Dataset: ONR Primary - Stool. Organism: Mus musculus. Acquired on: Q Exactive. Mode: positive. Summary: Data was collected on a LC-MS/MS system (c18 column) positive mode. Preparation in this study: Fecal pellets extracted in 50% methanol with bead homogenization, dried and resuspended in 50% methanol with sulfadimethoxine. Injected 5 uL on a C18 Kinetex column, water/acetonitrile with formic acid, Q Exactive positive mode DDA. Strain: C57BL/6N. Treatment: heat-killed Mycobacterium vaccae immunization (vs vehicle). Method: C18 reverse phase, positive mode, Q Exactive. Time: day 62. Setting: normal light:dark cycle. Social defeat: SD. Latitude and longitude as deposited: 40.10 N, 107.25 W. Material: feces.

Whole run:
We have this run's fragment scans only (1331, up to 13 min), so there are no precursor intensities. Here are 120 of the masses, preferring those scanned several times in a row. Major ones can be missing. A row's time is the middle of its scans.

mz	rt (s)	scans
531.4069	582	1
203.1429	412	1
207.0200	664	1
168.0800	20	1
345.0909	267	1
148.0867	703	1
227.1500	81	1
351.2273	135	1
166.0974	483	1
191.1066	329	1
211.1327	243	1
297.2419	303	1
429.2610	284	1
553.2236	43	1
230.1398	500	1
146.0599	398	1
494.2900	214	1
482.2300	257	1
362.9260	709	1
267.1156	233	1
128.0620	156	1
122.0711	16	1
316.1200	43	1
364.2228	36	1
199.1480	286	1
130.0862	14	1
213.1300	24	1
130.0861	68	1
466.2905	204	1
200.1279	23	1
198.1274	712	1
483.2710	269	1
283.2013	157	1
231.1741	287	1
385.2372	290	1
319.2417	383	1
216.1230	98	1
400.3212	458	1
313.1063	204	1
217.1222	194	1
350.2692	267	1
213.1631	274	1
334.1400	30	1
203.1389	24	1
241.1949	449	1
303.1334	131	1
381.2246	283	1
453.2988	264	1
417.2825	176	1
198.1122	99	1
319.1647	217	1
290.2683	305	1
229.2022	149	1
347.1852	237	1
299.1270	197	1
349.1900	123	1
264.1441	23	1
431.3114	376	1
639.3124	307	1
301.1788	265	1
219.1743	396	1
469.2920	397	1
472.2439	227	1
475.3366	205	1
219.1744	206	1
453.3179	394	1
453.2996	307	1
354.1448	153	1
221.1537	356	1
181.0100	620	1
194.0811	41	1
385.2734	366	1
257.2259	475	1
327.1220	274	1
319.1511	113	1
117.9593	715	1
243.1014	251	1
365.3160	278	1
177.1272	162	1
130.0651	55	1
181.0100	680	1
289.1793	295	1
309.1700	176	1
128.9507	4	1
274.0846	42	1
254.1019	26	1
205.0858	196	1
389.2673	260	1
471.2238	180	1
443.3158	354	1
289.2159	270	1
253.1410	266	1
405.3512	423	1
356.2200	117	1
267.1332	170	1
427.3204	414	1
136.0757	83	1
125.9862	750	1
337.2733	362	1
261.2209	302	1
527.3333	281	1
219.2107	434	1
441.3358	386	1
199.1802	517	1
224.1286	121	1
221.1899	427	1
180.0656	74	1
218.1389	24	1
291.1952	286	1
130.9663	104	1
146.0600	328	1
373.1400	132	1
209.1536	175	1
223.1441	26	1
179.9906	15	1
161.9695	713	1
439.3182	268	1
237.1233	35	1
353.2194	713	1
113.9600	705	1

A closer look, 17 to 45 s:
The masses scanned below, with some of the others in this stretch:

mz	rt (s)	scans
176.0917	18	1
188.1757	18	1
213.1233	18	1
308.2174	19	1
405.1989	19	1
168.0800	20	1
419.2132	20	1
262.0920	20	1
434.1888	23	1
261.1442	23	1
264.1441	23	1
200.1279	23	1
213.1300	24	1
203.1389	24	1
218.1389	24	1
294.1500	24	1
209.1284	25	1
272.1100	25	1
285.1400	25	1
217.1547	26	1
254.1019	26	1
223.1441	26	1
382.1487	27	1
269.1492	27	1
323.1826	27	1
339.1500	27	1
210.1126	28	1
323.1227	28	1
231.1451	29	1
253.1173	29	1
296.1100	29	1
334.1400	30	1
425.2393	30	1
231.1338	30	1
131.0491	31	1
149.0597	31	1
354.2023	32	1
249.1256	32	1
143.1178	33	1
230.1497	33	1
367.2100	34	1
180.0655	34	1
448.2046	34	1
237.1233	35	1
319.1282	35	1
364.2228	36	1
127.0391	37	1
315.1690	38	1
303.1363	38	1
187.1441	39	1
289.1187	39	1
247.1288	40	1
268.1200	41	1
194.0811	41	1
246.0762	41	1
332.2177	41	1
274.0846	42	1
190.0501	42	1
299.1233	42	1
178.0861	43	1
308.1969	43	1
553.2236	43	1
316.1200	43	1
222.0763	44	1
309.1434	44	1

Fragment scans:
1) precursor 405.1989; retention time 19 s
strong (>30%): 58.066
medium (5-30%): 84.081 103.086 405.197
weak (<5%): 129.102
Tentative formulas, best first: C22H27F2N2O3+, score 0.87; C19H30N2NaO6+, score 0.09. If right, neutral C22H26F2N2O3, [M+H]+. Under C22H27F2N2O3+: fragment formulas: 129.102 C6H13N2O+, 103.086 C4H11N2O+, 84.081 C5H10N+, 58.066 C3H8N+. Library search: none.

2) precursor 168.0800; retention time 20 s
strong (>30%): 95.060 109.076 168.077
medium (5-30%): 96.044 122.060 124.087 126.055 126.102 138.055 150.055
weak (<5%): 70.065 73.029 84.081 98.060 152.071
No formula scored well. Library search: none.

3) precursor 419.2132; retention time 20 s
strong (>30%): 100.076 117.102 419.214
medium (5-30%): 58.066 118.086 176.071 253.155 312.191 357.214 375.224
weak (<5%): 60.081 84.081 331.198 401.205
Best ion formula, uncertain: C17H31N4O8+.
Assigned peaks: m/z 419.214 C17H31N4O8+ precursor; m/z 401.205 C17H29N4O7+; m/z 375.224 C16H31N4O6+; m/z 357.214 C16H29N4O5+; m/z 331.198 C14H27N4O5+; m/z 312.191 C15H26N3O4+; m/z 253.155 C13H21N2O3+; m/z 176.071 C10H10NO2+; m/z 118.086 C5H12NO2+; m/z 117.102 C5H13N2O+; m/z 100.076 C5H10NO+; m/z 84.081 C5H10N+; m/z 60.081 C3H10N+; m/z 58.066 C3H8N+

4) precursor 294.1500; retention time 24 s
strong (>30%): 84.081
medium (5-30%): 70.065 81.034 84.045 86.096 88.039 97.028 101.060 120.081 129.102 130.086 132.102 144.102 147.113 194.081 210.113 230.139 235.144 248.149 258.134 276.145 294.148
Low-mass fragments fit 147.113 C6H15N2O2+, 144.102 C7H14NO2+, 132.102 C6H14NO2+, 130.086 C6H12NO2+, 129.102 C6H13N2O+, 120.081 C8H10N+, 101.060 C5H9O2+, 97.028 C5H5O2+, 88.039 C3H6NO2+, 86.096 C5H12N+, 84.081 C5H10N+, 84.045 C4H6NO+, 81.034 C5H5O+, 70.065 C4H8N+. No formula scored well. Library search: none.

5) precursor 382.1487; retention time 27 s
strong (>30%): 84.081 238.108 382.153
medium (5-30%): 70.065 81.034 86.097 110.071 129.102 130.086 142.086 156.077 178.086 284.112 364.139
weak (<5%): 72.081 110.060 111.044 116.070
Losses from the precursor: H2O to 364.139. Low-mass fragments fit 156.077 C6H10N3O2+, 142.086 C7H12NO2+, 130.086 C6H12NO2+, 129.102 C6H13N2O+, 110.071 C5H8N3+, 86.097 C5H12N+, 84.081 C5H10N+, 81.034 C5H5O+, 70.065 C4H8N+. Tentative formulas, best first: C13H25ClN5O6+, score 0.09. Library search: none.

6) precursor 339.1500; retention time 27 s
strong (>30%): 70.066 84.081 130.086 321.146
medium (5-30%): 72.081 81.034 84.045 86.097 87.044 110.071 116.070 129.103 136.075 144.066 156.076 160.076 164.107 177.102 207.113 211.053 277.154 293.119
Low-mass fragments fit 156.076 C6H10N3O2+, 144.066 C6H10NO3+, 130.086 C6H12NO2+, 129.103 C6H13N2O+, 116.070 C5H10NO2+, 110.071 C5H8N3+, 87.044 C4H7O2+, 86.097 C5H12N+, 84.081 C5H10N+, 84.045 C4H6NO+, 81.034 C5H5O+, 72.081 C4H10N+, 70.066 C4H8N+. No formula scored well. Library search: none.

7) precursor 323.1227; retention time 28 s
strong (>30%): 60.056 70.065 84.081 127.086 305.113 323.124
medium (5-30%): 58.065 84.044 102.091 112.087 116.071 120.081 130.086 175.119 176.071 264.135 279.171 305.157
Losses from the precursor: H2O to 305.113. Low-mass fragments fit 130.086 C6H12NO2+, 127.086 C6H11N2O+, 120.081 C8H10N+, 116.071 C5H10NO2+, 112.087 C5H10N3+, 102.091 C5H12NO+, 84.081 C5H10N+, 84.044 C4H6NO+, 70.065 C4H8N+, 58.065 C3H8N+. No formula scored well. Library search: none.

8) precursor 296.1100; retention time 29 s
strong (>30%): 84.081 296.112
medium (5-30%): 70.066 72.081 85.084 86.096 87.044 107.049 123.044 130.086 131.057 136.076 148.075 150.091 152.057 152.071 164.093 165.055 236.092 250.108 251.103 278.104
Low-mass fragments fit 164.093 C7H10N5+, 152.071 C8H10NO2+, 150.091 C9H12NO+, 136.076 C8H10NO+, 130.086 C6H12NO2+, 123.044 C7H7O2+, 107.049 C7H7O+, 87.044 C4H7O2+, 86.096 C5H12N+, 84.081 C5H10N+, 72.081 C4H10N+, 70.066 C4H8N+. No formula scored well. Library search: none.

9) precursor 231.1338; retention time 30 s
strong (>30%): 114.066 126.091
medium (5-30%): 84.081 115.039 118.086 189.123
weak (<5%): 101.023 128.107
Ion formula C10H19N2O4+; adduct and structure open.

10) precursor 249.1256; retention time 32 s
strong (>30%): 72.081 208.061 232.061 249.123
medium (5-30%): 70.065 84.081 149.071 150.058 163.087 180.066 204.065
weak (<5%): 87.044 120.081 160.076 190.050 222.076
Low-mass fragments fit 84.081 C5H10N+, 72.081 C4H10N+, 70.065 C4H8N+. No formula scored well. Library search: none.

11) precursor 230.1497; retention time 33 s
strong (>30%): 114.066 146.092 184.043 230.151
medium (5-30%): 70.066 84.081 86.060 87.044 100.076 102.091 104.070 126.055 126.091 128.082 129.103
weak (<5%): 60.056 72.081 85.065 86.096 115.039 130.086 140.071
Best ion formula, uncertain: C10H20N3O3+. Another ion of the same compound would help confirm this.
Assigned peaks: m/z 230.151 C10H20N3O3+ precursor; m/z 146.092 C5H12N3O2+; m/z 140.071 C7H10NO2+; m/z 130.086 C6H12NO2+; m/z 129.103 C6H13N2O+; m/z 128.082 C5H10N3O+; m/z 126.091 C7H12NO+; m/z 126.055 C6H8NO2+; m/z 115.039 C5H7O3+; m/z 114.066 C4H8N3O+; m/z 104.070 C4H10NO2+; m/z 102.091 C5H12NO+; m/z 100.076 C5H10NO+; m/z 87.044 C4H7O2+; m/z 86.096 C5H12N+; m/z 86.060 C4H8NO+; m/z 85.065 C5H9O+; m/z 84.081 C5H10N+; m/z 72.081 C4H10N+; m/z 70.066 C4H8N+

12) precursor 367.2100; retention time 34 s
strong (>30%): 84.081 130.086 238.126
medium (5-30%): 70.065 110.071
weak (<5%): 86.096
Low-mass fragments fit 130.086 C6H12NO2+, 110.071 C5H8N3+, 84.081 C5H10N+, 70.065 C4H8N+. No formula scored well. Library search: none.

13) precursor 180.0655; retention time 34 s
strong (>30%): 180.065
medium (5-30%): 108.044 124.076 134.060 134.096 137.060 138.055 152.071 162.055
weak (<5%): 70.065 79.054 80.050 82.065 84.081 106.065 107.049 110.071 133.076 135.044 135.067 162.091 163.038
Ion C9H10NO3+, likely [M+H]+ of C9H9NO3; structure open.
Possible structures for C9H9NO3 [M+H]+ (probability): Adrenochrome, CN1CC(O)C2=CC(=O)C(=O)C=C21 (35%); N-(3,4-dihydroxyphenyl)prop-2-enamide, C=CC(=O)Nc1ccc(O)c(O)c1 (15%); N-(4-hydroxyphenyl)-2-oxopropanamide, CC(=O)C(=O)Nc1ccc(O)cc1 (9%); N-(4-methoxyphenyl)-2-oxoacetamide, COc1ccc(NC(=O)C=O)cc1 (3%); other (38%)
Assigned peaks: m/z 180.065 C9H10NO3+ precursor; m/z 163.038 C9H7O3+; m/z 162.055 C9H8NO2+; m/z 152.071 C8H10NO2+; m/z 138.055 C7H8NO2+; m/z 137.060 C8H9O2+; m/z 135.044 C8H7O2+; m/z 134.060 C8H8NO+; m/z 124.076 C7H10NO+; m/z 108.044 C6H6NO+; m/z 107.049 C7H7O+; m/z 106.065 C7H8N+; m/z 82.065 C5H8N+; m/z 80.050 C5H6N+; m/z 79.054 C6H7+

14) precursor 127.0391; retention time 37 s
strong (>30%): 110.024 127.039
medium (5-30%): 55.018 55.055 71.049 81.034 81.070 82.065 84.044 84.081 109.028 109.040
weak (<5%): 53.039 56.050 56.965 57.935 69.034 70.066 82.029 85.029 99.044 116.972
Losses from the precursor: H2O to 109.028, CO to 99.044, CH2O2 to 81.034, C2H2O3 to 53.039. Low-mass fragments fit 109.028 C6H5O2+, 99.044 C5H7O2+, 85.029 C4H5O2+, 82.029 C4H4NO+, 81.034 C5H5O+, 71.049 C4H7O+, 69.034 C4H5O+, 55.055 C4H7+, 55.018 C3H3O+, 53.039 C4H5+. No formula scored well. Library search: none.

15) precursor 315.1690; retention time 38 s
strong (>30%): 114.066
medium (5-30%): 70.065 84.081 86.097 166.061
Best ion formula, uncertain: C18H23N2O3+. This spectrum alone may not be enough to confirm it.

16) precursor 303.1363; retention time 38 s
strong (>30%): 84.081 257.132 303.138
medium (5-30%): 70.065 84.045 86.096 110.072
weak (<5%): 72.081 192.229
Losses from the precursor: CH2O2 to 257.132. Tentative formulas, best first: C13H23N2O4S+, score 0.55. If right, neutral C13H22N2O4S, [M+H]+. Under C13H23N2O4S+: assigned ions: 257.132 C12H21N2O2S+, 86.096 C5H12N+, 84.081 C5H10N+, 84.045 C4H6NO+, 72.081 C4H10N+, 70.065 C4H8N+. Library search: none.

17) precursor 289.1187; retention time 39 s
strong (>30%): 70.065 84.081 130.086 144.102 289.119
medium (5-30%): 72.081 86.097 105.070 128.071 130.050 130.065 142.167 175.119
Low-mass fragments fit 130.086 C6H12NO2+, 130.065 C9H8N+, 130.050 C5H8NO3+, 128.071 C6H10NO2+, 105.070 C8H9+, 86.097 C5H12N+, 84.081 C5H10N+, 72.081 C4H10N+, 70.065 C4H8N+. Tentative formulas, best first: C15H17N2O4+, score 0.45. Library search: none.

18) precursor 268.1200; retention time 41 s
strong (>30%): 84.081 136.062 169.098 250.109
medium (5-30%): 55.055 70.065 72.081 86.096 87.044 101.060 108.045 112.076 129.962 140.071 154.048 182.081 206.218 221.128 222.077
Low-mass fragments fit 140.071 C7H10NO2+, 136.062 C5H6N5+, 112.076 C6H10NO+, 108.045 C6H6NO+, 101.060 C5H9O2+, 87.044 C4H7O2+, 86.096 C5H12N+, 84.081 C5H10N+, 72.081 C4H10N+, 70.065 C4H8N+, 55.055 C4H7+. No formula scored well. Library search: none.

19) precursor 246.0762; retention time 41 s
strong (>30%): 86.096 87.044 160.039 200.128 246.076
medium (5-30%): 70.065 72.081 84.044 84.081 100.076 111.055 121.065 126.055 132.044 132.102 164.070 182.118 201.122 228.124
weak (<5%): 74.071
Tentative formulas, best first: C13H12NO4+, score 0.88. If right, neutral C13H11NO4, [M+H]+. Under C13H12NO4+: peaks explained: 164.070 C9H10NO2+, 160.039 C9H6NO2+, 132.044 C8H6NO+, 126.055 C6H8NO2+, 121.065 C8H9O+, 87.044 C4H7O2+, 84.044 C4H6NO+. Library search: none.

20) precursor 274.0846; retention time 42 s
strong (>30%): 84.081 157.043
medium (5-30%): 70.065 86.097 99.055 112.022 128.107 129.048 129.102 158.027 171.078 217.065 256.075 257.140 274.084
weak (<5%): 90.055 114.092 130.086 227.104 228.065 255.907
Tentative formulas, best first: C10H16N3O4S+, score 0.68. If right, neutral C10H15N3O4S, [M+H]+. Under C10H16N3O4S+: assigned product ions: 256.075 C10H14N3O3S+, 217.065 C8H13N2O3S+, 158.027 C6H8NO2S+, 157.043 C6H9N2OS+, 130.086 C6H12NO2+, 129.102 C6H13N2O+, 129.048 C5H9N2S+, 128.107 C7H14NO+, 114.092 C6H12NO+, 112.022 C5H6NS+, 99.055 C4H7N2O+, 90.055 C3H8NO2+, 86.097 C5H12N+, 84.081 C5H10N+, 70.065 C4H8N+. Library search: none.

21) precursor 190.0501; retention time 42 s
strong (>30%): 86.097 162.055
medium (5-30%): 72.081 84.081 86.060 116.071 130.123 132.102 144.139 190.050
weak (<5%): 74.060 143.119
Ion C10H8NO3+, likely [M+H]+ of C10H7NO3; structure open.

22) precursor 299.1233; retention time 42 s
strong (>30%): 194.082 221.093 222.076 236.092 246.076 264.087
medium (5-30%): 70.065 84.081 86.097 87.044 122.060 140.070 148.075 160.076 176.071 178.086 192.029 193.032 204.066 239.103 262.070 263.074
Ion formula C13H19N2O6+; adduct and structure open. A better scan would help confirm this.
Assigned peaks: m/z 264.087 C13H14NO5+; m/z 246.076 C13H12NO4+; m/z 239.103 C11H15N2O4+; m/z 236.092 C12H14NO4+; m/z 222.076 C11H12NO4+; m/z 221.093 C11H13N2O3+; m/z 204.066 C11H10NO3+; m/z 194.082 C10H12NO3+; m/z 178.086 C10H12NO2+; m/z 176.071 C10H10NO2+; m/z 160.076 C10H10NO+; m/z 148.075 C9H10NO+; m/z 140.070 C7H10NO2+; m/z 122.060 C7H8NO+; m/z 87.044 C4H7O2+; m/z 86.097 C5H12N+; m/z 84.081 C5H10N+; m/z 70.065 C4H8N+

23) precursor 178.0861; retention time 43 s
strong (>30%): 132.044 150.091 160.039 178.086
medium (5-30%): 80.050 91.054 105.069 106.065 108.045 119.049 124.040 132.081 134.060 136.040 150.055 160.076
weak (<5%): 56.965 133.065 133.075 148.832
Ion formula C10H12NO2+; adduct and structure open.
Assigned peaks: m/z 178.086 C10H12NO2+ precursor; m/z 160.076 C10H10NO+; m/z 150.091 C9H12NO+; m/z 150.055 C8H8NO2+; m/z 136.040 C7H6NO2+; m/z 134.060 C8H8NO+; m/z 133.065 C9H9O+; m/z 132.081 C9H10N+; m/z 132.044 C8H6NO+; m/z 124.040 C6H6NO2+; m/z 119.049 C8H7O+; m/z 108.045 C6H6NO+; m/z 106.065 C7H8N+; m/z 105.069 C8H9+; m/z 91.054 C7H7+; m/z 80.050 C5H6N+

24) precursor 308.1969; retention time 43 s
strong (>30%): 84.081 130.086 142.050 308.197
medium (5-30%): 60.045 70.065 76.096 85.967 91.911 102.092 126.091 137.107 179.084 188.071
Best ion formula, uncertain: C16H26N3O3+. A better scan would help confirm this.
Assigned peaks: m/z 308.197 C16H26N3O3+ precursor; m/z 142.050 C6H8NO3+; m/z 137.107 C8H13N2+; m/z 130.086 C6H12NO2+; m/z 126.091 C7H12NO+; m/z 102.092 C5H12NO+; m/z 84.081 C5H10N+; m/z 70.065 C4H8N+; m/z 60.045 C2H6NO+

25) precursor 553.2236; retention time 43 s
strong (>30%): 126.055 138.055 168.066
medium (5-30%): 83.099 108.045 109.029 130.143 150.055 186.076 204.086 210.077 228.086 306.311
Ion C22H37N2O14+, likely [M+H]+ of C22H36N2O14; structure open.
Assigned peaks: m/z 228.086 C10H14NO5+; m/z 204.086 C8H14NO5+; m/z 186.076 C8H12NO4+; m/z 168.066 C8H10NO3+; m/z 150.055 C8H8NO2+; m/z 138.055 C7H8NO2+; m/z 126.055 C6H8NO2+; m/z 109.029 C6H5O2+; m/z 108.045 C6H6NO+

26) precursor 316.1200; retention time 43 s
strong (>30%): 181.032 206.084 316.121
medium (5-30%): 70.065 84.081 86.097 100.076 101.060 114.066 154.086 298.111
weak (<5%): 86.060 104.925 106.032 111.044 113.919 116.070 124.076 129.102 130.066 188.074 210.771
Losses from the precursor: H2O to 298.111. Low-mass fragments fit 154.086 C8H12NO2+, 130.066 C9H8N+, 124.076 C7H10NO+, 116.070 C5H10NO2+, 114.066 C4H8N3O+, 111.044 C6H7O2+, 101.060 C5H9O2+, 100.076 C5H10NO+, 86.097 C5H12N+, 86.060 C4H8NO+, 84.081 C5H10N+, 70.065 C4H8N+. Tentative formulas, best first: C14H22NO5S+, score 0.14. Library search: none.

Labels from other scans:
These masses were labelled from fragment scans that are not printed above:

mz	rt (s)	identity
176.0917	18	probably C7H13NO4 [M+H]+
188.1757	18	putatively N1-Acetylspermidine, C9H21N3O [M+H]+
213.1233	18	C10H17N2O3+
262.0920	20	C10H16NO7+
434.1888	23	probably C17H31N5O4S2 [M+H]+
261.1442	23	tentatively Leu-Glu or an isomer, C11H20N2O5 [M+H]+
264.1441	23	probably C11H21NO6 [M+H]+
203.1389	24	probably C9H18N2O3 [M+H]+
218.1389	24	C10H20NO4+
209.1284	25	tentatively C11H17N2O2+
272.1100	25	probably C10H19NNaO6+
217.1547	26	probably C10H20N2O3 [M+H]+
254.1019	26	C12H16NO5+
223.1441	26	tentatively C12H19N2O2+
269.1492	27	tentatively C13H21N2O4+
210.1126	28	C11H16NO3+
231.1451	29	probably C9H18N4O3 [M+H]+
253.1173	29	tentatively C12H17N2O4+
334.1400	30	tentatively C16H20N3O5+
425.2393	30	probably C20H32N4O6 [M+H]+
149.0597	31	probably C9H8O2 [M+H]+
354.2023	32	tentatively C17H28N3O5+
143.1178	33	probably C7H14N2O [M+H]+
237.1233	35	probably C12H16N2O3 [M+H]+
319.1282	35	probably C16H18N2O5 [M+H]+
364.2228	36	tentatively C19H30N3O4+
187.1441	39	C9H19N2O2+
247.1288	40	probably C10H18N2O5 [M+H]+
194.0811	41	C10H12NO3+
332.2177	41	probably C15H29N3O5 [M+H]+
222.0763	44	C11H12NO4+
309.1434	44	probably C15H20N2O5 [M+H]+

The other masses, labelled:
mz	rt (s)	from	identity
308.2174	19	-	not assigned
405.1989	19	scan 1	not assigned
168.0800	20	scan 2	not assigned
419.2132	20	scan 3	tentatively C17H31N4O8+
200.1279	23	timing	probably [M+H-NH3]+ of the molecule that gives 217.1547 (C10H20N2O3)
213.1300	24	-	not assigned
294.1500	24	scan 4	not assigned
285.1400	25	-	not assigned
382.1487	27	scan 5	not assigned
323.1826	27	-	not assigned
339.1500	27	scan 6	not assigned
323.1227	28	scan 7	not assigned
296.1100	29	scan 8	not assigned
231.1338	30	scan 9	probably C10H19N2O4+
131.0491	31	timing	probably [M+H-H2O]+ of the molecule that gives 149.0597 (C9H8O2)
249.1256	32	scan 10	not assigned
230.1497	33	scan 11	tentatively C10H20N3O3+
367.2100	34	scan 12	not assigned
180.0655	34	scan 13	probably C9H9NO3 [M+H]+
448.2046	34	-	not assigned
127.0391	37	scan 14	not assigned
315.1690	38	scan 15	tentatively C18H23N2O3+
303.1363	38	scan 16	not assigned
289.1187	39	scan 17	not assigned
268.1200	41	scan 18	not assigned
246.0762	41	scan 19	not assigned
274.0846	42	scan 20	not assigned
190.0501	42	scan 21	probably C10H7NO3 [M+H]+
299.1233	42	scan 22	probably C13H19N2O6+
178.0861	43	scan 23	C10H12NO2+
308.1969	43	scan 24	tentatively C16H26N3O3+
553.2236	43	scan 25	probably C22H36N2O14 [M+H]+
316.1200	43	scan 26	not assigned

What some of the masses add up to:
- At 26 s, 2 masses probably come from one molecule, C10H20N2O3: 217.1547 [M+H]+ and 200.1279 [M+H-NH3]+.
- At 31 s, 2 masses probably come from one molecule, C9H8O2: 149.0597 [M+H]+ and 131.0491 [M+H-H2O]+.